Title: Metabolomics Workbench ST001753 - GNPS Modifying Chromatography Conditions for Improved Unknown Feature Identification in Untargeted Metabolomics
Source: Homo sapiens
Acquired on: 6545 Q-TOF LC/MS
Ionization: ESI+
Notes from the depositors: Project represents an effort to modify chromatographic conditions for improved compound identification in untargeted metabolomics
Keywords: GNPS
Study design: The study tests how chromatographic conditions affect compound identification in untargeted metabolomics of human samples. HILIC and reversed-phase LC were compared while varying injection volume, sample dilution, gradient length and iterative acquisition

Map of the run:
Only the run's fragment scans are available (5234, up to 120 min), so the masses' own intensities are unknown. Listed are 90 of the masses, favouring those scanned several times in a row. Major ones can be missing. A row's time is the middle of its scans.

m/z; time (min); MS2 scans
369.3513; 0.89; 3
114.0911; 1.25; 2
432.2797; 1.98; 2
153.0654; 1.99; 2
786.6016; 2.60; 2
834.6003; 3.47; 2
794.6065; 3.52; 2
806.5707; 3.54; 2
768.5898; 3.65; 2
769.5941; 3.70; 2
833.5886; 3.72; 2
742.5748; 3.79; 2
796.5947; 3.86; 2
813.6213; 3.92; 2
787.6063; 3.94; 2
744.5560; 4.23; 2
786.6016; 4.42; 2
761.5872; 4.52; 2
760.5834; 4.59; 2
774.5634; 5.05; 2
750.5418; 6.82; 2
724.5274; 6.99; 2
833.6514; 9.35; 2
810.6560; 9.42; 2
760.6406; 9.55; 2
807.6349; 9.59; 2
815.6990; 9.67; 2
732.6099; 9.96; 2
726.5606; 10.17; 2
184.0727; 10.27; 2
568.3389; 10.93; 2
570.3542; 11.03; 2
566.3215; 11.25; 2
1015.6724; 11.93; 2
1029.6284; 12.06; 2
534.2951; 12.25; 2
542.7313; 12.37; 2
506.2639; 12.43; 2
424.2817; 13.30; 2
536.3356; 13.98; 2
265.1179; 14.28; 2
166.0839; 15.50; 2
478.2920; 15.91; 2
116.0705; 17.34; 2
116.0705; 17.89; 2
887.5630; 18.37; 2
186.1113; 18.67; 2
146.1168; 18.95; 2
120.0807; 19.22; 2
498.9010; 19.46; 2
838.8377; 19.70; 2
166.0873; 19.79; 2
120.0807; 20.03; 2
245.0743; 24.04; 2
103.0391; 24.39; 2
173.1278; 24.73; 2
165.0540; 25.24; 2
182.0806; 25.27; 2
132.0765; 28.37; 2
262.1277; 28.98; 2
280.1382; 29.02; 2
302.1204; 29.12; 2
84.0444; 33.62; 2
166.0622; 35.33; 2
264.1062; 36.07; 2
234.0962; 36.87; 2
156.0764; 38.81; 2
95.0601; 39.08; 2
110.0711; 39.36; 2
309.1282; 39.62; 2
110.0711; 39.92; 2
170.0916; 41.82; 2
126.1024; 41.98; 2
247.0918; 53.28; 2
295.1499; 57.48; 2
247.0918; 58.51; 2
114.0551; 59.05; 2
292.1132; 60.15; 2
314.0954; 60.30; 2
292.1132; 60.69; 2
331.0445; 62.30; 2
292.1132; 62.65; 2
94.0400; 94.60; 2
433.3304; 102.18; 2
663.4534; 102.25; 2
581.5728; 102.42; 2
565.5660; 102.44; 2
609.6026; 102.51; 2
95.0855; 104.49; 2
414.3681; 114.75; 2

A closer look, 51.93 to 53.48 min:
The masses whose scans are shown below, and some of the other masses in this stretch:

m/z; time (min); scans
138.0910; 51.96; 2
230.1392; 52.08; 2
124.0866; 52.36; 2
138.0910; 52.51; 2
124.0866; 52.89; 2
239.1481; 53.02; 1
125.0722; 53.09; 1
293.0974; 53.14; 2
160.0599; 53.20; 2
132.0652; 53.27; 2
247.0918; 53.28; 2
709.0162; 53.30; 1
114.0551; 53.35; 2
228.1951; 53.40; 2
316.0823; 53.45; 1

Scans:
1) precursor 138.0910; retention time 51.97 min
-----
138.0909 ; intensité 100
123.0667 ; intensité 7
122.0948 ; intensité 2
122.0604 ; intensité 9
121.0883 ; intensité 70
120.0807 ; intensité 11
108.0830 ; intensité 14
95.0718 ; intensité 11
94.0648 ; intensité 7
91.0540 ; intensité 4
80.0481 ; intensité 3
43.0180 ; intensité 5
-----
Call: Ion C8H12NO+, likely [M+H]+ of C8H11NO; structure open. Estimated probability 0.71.
Candidates, with the chance of each:
2,4,6-Trimethylpyridine 1-oxide, Cc1cc(C)[n+]([O-])c(C)c1 as [M+H]+ (0.25)
1-hydroxy-2,4,5-trimethylpyridin-1-ium, Cc1cc(C)[n+](O)cc1C as [M]+ (0.13)
1-hydroxy-2,3,6-trimethylpyridin-1-ium, Cc1ccc(C)[n+](O)c1C as [M]+ (0.09)
1-hydroxy-2,3,4-trimethylpyridin-1-ium, Cc1cc[n+](O)c(C)c1C as [M]+ (0.07)
2,3,5-trimethyl-1-oxidopyridin-1-ium, Cc1cc(C)c(C)[n+]([O-])c1 as [M+H]+ (0.04)
other (0.42)
Peak assignments:
m/z 138.0909 C8H12NO+ (precursor)
m/z 123.0667 C7H9NO+•
m/z 122.0604 C7H8NO+
m/z 121.0883 C8H11N+•
m/z 120.0807 C8H10N+
m/z 94.0648 C6H8N+
m/z 91.0540 C7H7+
m/z 43.0180 C2H3O+

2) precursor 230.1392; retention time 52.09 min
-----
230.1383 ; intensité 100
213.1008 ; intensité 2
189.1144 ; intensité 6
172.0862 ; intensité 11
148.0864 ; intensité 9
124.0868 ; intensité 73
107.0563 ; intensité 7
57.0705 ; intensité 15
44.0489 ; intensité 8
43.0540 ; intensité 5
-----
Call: Ion formula C12H16N5+; adduct and structure open. Estimated probability 1.00.
Peak assignments:
m/z 230.1383 C12H16N5+ (precursor)
m/z 172.0862 C10H10N3+
m/z 148.0864 C8H10N3+
m/z 124.0868 C6H10N3+
m/z 57.0705 C4H9+
m/z 44.0489 C2H6N+
m/z 43.0540 C3H7+

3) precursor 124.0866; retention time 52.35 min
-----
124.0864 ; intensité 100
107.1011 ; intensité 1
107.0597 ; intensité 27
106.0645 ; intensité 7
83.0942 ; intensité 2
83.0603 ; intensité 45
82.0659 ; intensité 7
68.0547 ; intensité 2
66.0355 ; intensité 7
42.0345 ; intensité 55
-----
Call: Ion formula C6H10N3+; adduct and structure open. Estimated probability 1.00.
Peak assignments:
m/z 124.0864 C6H10N3+ (precursor)
m/z 107.0597 C6H7N2+
m/z 83.0603 C4H7N2+
m/z 82.0659 C5H8N+
m/z 42.0345 C2H4N+

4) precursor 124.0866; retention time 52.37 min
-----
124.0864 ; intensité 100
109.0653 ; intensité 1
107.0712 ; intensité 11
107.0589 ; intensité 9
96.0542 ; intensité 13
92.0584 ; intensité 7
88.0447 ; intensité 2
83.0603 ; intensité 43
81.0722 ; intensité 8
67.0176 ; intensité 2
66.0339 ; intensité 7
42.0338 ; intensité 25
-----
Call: Ion formula C6H10N3+; adduct and structure open. Estimated probability 1.00.
Peak assignments:
m/z 124.0864 C6H10N3+ (precursor)
m/z 83.0603 C4H7N2+
m/z 66.0339 C4H4N+
m/z 42.0338 C2H4N+

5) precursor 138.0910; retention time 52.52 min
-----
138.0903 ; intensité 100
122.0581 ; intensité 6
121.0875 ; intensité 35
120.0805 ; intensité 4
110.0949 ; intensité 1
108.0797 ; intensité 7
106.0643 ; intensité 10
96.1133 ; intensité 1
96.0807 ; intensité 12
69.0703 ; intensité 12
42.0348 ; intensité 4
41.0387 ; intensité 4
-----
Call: Ion C8H12NO+, likely [M+H]+ of C8H11NO; structure open. Estimated probability 0.94.
Peak assignments:
m/z 138.0903 C8H12NO+ (precursor)
m/z 121.0875 C8H11N+•
m/z 120.0805 C8H10N+
m/z 108.0797 C7H10N+
m/z 106.0643 C7H8N+
m/z 96.0807 C6H10N+
m/z 69.0703 C5H9+
m/z 41.0387 C3H5+

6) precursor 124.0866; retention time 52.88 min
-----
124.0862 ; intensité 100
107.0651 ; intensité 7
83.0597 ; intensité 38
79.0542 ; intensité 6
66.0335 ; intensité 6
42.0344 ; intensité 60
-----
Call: Ion formula C6H10N3+; adduct and structure open. Estimated probability 1.00.
Peak assignments:
m/z 124.0862 C6H10N3+ (precursor)
m/z 83.0597 C4H7N2+
m/z 66.0335 C4H4N+
m/z 42.0344 C2H4N+

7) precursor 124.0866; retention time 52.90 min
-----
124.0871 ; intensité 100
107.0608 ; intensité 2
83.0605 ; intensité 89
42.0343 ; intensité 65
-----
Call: Ion formula C6H10N3+; adduct and structure open. Estimated probability 1.00.
Peak assignments:
m/z 124.0871 C6H10N3+ (precursor)
m/z 83.0605 C4H7N2+
m/z 42.0343 C2H4N+

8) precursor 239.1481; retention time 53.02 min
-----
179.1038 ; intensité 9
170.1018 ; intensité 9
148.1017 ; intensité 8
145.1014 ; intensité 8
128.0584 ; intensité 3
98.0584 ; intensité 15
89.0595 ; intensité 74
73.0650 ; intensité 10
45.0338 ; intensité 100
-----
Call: Ion C10H23O6+, likely [M+H]+ of C10H22O6; structure open. Estimated probability 0.90. Class: Organooxygen compounds.
Peak assignments:
m/z 89.0595 C4H9O2+
m/z 73.0650 C4H9O+
m/z 45.0338 C2H5O+

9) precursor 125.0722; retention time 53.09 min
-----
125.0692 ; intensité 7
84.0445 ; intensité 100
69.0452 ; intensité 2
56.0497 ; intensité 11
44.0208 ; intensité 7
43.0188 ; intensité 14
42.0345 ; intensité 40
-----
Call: Ion formula C6H9N2O+; adduct and structure open. Estimated probability 0.91.
Peak assignments:
m/z 84.0445 C4H6NO+
m/z 56.0497 C3H6N+
m/z 42.0345 C2H4N+

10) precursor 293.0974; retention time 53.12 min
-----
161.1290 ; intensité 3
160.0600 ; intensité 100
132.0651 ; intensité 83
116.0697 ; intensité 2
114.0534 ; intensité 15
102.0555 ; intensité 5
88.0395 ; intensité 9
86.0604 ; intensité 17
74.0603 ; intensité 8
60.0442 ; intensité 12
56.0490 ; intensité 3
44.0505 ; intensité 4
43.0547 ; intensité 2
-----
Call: Neutral formula C10H16N2O8 ([M+H]+); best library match EDTA, SMILES O=C(O)CN(CCN(CC(=O)O)CC(=O)O)CC(=O)O. (Organic acids and derivatives > Carboxylic acids and derivatives).
Peak assignments:
m/z 160.0600 C6H10NO4+ (piece *CCN(CC(=O)O)CC(=O)O)
m/z 132.0651 C5H10NO3+
m/z 102.0555 C4H8NO2+
m/z 88.0395 C3H6NO2+
m/z 86.0604 C4H8NO+
m/z 74.0603 C3H8NO+
m/z 60.0442 C2H6NO+
m/z 56.0490 C3H6N+

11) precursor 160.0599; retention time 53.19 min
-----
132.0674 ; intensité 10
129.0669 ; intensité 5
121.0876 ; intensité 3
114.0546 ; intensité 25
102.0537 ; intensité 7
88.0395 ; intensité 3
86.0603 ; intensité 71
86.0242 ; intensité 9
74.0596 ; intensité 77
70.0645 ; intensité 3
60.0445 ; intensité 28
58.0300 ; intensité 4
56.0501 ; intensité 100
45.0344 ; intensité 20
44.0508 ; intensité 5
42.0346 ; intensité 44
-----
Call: Ion formula C6H10NO4+; adduct and structure open. Estimated probability 0.99. Class: Carboxylic acids and derivatives.
Peak assignments:
m/z 114.0546 C5H8NO2+
m/z 86.0603 C4H8NO+
m/z 86.0242 C3H4NO2+
m/z 74.0596 C3H8NO+
m/z 60.0445 C2H6NO+
m/z 56.0501 C3H6N+
m/z 42.0346 C2H4N+

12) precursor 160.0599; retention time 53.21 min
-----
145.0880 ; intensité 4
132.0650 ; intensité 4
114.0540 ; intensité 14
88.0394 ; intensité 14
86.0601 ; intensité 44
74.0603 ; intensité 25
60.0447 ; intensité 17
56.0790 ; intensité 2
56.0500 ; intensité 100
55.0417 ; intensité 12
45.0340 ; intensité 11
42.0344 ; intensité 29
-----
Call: Ion formula C6H10NO4+; adduct and structure open. Estimated probability 0.99. Class: Carboxylic acids and derivatives.
Peak assignments:
m/z 132.0650 C5H10NO3+
m/z 114.0540 C5H8NO2+
m/z 88.0394 C3H6NO2+
m/z 86.0601 C4H8NO+
m/z 74.0603 C3H8NO+
m/z 60.0447 C2H6NO+
m/z 56.0500 C3H6N+
m/z 45.0340 C2H5O+
m/z 42.0344 C2H4N+

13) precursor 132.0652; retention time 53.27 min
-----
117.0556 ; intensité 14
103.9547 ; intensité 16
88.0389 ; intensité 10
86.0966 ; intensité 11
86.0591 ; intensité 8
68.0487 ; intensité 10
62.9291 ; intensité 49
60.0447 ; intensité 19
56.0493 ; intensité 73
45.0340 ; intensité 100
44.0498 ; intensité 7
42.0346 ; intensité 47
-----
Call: Ion formula C5H10NO3+; adduct and structure open. Estimated probability 0.95.
Peak assignments:
m/z 88.0389 C3H6NO2+
m/z 86.0591 C4H8NO+
m/z 68.0487 C4H6N+
m/z 60.0447 C2H6NO+
m/z 56.0493 C3H6N+
m/z 45.0340 C2H5O+
m/z 44.0498 C2H6N+
m/z 42.0346 C2H4N+

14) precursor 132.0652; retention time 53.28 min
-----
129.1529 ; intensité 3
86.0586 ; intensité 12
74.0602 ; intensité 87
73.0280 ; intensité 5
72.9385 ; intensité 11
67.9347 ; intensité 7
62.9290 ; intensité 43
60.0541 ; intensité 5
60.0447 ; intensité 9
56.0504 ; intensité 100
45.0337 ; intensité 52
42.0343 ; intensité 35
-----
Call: Ion formula C5H10NO3+; adduct and structure open. Estimated probability 0.95.
Peak assignments:
m/z 74.0602 C3H8NO+
m/z 73.0280 C3H5O2+
m/z 60.0447 C2H6NO+
m/z 56.0504 C3H6N+
m/z 45.0337 C2H5O+
m/z 42.0343 C2H4N+

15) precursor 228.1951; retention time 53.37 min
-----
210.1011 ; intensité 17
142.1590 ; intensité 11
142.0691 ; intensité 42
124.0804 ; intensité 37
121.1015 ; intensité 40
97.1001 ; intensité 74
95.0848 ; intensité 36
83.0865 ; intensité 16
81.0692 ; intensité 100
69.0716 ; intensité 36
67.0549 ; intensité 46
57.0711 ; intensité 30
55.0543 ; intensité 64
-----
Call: Ion formula C13H26NO2+; adduct and structure open. Estimated probability 0.98.
Peak assignments:
m/z 142.1590 C9H20N+
m/z 121.1015 C9H13+
m/z 97.1001 C7H13+
m/z 95.0848 C7H11+
m/z 81.0692 C6H9+
m/z 67.0549 C5H7+
m/z 55.0543 C4H7+

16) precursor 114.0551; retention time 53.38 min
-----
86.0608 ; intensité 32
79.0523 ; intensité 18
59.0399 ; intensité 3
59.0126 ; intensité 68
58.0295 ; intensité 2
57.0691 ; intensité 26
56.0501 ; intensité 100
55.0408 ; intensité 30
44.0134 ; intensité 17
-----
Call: Ion C5H8NO2+, likely [M+H]+ of C5H7NO2; structure open. Estimated probability 0.81.
Candidates for C5H7NO2 [M+H]+, with the chance of each:
N-Methylsuccinimide, CN1C(=O)CCC1=O (0.17)
2-ethylidene-1,3-oxazolidin-4-one, CC=C1NC(=O)CO1 (0.03)
other (0.80)
Peak assignments:
m/z 86.0608 C4H8NO+
m/z 59.0126 C2H3O2+
m/z 56.0501 C3H6N+
m/z 44.0134 CH2NO+

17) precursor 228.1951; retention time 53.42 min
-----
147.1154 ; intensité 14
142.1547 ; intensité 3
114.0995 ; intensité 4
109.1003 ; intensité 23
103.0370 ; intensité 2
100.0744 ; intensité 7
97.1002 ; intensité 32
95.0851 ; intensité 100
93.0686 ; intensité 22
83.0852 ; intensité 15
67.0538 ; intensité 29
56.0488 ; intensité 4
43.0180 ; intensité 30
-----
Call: Ion formula C13H26NO2+; adduct and structure open. Estimated probability 0.99.
Peak assignments:
m/z 109.1003 C8H13+
m/z 97.1002 C7H13+
m/z 95.0851 C7H11+
m/z 83.0852 C6H11+
m/z 67.0538 C5H7+
m/z 43.0180 C2H3O+

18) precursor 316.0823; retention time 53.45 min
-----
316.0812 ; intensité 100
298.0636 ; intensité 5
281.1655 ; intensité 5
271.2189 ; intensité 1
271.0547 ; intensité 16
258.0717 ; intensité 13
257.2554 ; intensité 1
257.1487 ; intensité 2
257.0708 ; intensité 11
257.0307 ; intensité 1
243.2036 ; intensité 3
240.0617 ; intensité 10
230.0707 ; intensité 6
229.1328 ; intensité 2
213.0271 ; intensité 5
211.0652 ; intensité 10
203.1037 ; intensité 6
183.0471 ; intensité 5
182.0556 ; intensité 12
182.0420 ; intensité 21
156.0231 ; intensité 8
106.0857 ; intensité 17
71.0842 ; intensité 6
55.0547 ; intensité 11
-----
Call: Best ion formula, uncertain: C10H16N2NaO8+. What was isolated is the M+1 isotope of that ion.

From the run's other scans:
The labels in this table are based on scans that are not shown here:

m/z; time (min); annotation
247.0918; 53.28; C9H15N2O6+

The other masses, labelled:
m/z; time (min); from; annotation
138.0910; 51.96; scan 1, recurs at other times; probably C8H11NO [M+H]+ (perhaps background, or a peak's tail)
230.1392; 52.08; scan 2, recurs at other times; C12H16N5+ (perhaps background, or a peak's tail)
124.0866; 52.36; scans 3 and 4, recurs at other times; C6H10N3+ (perhaps background, or a peak's tail)
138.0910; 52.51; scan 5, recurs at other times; probably C8H11NO [M+H]+ (perhaps background, or a peak's tail)
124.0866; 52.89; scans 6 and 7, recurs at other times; C6H10N3+ (perhaps background, or a peak's tail)
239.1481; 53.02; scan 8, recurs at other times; probably C10H22O6 [M+H]+ (perhaps background, or a peak's tail)
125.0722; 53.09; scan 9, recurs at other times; C6H9N2O+ (perhaps background, or a peak's tail)
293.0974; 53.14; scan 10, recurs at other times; putatively EDTA, C10H16N2O8 [M+H]+, usually a lab contaminant (perhaps background, or a peak's tail)
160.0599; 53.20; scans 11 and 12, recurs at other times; C6H10NO4+ (perhaps background, or a peak's tail)
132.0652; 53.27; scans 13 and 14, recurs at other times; C5H10NO3+ (perhaps background, or a peak's tail)
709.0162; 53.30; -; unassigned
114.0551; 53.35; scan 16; probably C5H7NO2 [M+H]+
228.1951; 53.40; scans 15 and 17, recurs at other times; C13H26NO2+ (perhaps background, or a peak's tail)
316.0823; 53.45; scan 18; perhaps an isotope peak of C10H16N2NaO8+